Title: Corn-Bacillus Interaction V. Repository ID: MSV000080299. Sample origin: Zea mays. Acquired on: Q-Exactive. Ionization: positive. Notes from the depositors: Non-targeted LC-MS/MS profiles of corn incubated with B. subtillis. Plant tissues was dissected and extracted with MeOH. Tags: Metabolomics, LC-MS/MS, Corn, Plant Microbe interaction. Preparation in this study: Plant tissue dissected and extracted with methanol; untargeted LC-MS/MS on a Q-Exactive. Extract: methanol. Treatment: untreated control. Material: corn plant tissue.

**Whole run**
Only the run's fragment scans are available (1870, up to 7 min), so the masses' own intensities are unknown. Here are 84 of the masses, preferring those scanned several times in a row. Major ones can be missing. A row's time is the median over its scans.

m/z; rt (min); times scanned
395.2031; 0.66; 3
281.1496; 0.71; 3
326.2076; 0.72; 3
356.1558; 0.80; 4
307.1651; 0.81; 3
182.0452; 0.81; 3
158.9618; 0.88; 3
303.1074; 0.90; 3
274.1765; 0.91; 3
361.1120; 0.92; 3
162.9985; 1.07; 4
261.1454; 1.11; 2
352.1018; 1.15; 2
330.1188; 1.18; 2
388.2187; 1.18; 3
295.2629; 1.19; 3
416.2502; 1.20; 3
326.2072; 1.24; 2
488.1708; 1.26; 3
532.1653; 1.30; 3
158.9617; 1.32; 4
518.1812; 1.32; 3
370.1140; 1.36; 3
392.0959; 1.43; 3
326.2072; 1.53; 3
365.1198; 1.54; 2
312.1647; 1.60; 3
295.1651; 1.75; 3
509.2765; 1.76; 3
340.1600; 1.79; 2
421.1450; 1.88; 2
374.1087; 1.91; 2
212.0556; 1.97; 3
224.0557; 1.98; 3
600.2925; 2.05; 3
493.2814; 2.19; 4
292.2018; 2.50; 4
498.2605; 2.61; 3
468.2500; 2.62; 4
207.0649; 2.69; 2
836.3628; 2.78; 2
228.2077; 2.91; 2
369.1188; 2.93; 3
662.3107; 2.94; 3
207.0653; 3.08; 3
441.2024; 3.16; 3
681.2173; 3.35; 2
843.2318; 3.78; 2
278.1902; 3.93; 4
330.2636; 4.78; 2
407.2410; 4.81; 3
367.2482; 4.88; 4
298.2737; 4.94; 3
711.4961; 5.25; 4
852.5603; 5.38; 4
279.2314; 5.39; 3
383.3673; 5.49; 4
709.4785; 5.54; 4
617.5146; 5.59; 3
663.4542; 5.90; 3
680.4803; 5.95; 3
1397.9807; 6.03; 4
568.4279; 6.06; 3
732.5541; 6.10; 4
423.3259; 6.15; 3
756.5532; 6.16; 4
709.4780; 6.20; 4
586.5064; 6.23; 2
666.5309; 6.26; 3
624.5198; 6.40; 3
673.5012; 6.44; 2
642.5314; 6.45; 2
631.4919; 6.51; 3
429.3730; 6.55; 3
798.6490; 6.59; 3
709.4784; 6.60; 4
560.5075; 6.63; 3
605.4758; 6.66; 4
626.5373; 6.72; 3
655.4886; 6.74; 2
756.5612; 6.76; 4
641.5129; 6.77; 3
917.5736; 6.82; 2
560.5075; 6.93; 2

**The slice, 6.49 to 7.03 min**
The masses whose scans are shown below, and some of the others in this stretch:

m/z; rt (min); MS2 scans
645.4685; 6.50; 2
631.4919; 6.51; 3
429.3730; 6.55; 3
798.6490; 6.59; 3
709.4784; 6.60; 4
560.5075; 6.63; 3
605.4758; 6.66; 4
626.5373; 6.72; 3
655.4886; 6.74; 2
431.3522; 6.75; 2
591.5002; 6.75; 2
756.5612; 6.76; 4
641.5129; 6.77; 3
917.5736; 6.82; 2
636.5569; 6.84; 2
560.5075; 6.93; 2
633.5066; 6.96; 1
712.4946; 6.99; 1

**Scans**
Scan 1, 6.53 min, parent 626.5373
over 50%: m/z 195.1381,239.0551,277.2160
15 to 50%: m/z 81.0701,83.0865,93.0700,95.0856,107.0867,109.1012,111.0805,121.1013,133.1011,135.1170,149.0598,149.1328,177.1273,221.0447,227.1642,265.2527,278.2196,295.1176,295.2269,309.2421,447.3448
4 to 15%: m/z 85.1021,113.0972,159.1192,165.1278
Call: Ion C37H72NO6+, likely [M+NH4]+ of C37H68O6; structure open.
Assigned peaks:
- 309.2421 C19H33O3+
- 295.2269 C18H31O3+
- 277.2160 C18H29O2+
- 265.2527 C18H33O+
- 227.1642 C13H23O3+
- 195.1381 C12H19O2+
- 177.1273 C12H17O+
- 165.1278 C11H17O+
- 149.1328 C11H17+
- 149.0598 C9H9O2+
- 135.1170 C10H15+
- 133.1011 C10H13+
- 121.1013 C9H13+
- 113.0972 C7H13O+
- 111.0805 C7H11O+
- 109.1012 C8H13+
- 95.0856 C7H11+
- 93.0700 C7H9+
- 85.1021 C6H13+
- 83.0865 C6H11+
- 81.0701 C6H9+

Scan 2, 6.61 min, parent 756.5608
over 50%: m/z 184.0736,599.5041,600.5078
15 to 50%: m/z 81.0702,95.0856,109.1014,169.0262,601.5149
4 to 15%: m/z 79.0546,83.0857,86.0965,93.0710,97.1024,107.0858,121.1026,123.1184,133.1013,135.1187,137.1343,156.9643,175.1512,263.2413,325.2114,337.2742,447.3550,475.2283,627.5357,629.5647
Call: Fragments with one fitting formula: 133.1013 C10H13+, 109.1014 C8H13+, 107.0858 C8H11+, 95.0856 C7H11+, 93.0710 C7H9+, 86.0965 C5H12N+, 83.0857 C6H11+, 81.0702 C6H9+, 79.0546 C6H7+. Ranked ion formulas (unconfirmed): C40H79NNaO10+ 0.17. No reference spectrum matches.

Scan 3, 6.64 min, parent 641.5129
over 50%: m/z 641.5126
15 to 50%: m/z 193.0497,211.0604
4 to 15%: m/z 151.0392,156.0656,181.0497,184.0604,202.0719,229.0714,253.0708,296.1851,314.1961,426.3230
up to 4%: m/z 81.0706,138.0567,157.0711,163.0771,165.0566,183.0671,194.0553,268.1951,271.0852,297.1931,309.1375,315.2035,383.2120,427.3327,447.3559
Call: Ion C39H70NaO5+, likely [M+Na]+ of C39H70O5; structure open. A better scan would help confirm this.
Assigned peaks:
- 641.5126 precursor
- 211.0604 C10H11O5+
- 193.0497 C10H9O4+
- 181.0497 C9H9O4+
- 151.0392 C8H7O3+
- 81.0706 C6H9+

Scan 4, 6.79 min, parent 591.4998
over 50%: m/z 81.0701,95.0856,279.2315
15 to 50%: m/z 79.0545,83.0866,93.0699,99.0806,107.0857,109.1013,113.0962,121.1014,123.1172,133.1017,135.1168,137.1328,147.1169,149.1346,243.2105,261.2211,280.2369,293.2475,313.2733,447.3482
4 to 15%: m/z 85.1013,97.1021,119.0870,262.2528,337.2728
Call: Ion formula probably C37H67O5+.
Assigned peaks:
- 447.3482 C28H47O4+
- 337.2728 C21H37O3+
- 313.2733 C19H37O3+
- 293.2475 C19H33O2+
- 279.2315 C18H31O2+
- 261.2211 C18H29O+
- 243.2105 C18H27+
- 147.1169 C11H15+
- 137.1328 C10H17+
- 135.1168 C10H15+
- 133.1017 C10H13+
- 123.1172 C9H15+
- 121.1014 C9H13+
- 113.0962 C7H13O+
- 109.1013 C8H13+
- 107.0857 C8H11+
- 99.0806 C6H11O+
- 97.1021 C7H13+
- 95.0856 C7H11+
- 93.0699 C7H9+
- 85.1013 C6H13+
- 83.0866 C6H11+
- 81.0701 C6H9+
- 79.0545 C6H7+

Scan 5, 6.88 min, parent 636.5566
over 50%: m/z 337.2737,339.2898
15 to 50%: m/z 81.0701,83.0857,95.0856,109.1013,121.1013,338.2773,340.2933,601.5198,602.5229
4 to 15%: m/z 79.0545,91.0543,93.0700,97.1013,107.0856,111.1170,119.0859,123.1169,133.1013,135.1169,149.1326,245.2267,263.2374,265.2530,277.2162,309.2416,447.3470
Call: This mass peaks at the same time as that of scan 3, and together they fit one molecule, C39H70O5, as [M+Na]+ there and [M+NH4]+ here. DG 18:1_18:2, C39H70O5, [M+NH4]+; diacylglycerol by its class-specific fragments. Chain lengths come from the fragments; sn-positions and double-bond positions are open.
Assigned peaks:
- 601.5198 C39H69O4+ (H2O + NH3 lost)
- 339.2898 C21H39O3+
- 337.2737 C21H37O3+
- 309.2416 C19H33O3+
- 277.2162 C18H29O2+
- 265.2530 C18H33O+
- 263.2374 C18H31O+
- 245.2267 C18H29+
- 149.1326 C11H17+
- 135.1169 C10H15+
- 133.1013 C10H13+
- 123.1169 C9H15+
- 121.1013 C9H13+
- 119.0859 C9H11+
- 111.1170 C8H15+
- 109.1013 C8H13+
- 107.0856 C8H11+
- 97.1013 C7H13+
- 95.0856 C7H11+
- 93.0700 C7H9+
- 91.0543 C7H7+
- 83.0857 C6H11+
- 81.0701 C6H9+
- 79.0545 C6H7+

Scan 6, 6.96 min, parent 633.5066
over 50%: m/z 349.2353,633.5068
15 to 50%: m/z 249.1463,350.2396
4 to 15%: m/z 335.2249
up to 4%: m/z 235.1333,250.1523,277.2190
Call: Ranked ion formulas (unconfirmed): C34H69N2O8+ 0.12. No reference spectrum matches.

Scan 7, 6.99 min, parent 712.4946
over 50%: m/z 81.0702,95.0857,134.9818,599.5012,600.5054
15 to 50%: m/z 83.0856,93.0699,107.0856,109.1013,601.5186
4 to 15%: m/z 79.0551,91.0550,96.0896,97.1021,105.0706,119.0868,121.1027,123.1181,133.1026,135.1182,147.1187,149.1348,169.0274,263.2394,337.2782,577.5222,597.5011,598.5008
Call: Ion formula probably C39H71NO8P+. A better scan would help confirm this.

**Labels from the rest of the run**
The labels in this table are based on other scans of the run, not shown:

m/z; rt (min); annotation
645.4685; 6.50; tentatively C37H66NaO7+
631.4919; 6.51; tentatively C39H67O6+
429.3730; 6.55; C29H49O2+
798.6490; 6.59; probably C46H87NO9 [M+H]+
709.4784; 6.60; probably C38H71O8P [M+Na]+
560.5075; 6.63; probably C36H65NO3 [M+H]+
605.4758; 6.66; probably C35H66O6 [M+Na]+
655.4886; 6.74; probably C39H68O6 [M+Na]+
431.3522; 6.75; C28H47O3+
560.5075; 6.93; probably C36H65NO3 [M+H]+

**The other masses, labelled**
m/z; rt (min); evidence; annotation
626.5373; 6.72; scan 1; probably C37H68O6 [M+NH4]+
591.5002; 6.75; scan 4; tentatively C37H67O5+
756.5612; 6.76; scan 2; unassigned
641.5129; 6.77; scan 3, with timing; probably [M+Na]+ of the molecule that gives 636.5569 (DG 18:1_18:2)
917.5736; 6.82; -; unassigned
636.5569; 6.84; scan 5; DG 18:1_18:2, C39H70O5 [M+NH4]+
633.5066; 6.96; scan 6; unassigned
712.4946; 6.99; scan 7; tentatively C39H71NO8P+

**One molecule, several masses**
- At 6.84 min, 2 masses probably come from one molecule, DG 18:1_18:2 (C39H70O5): 636.5569 [M+NH4]+ and 641.5129 [M+Na]+.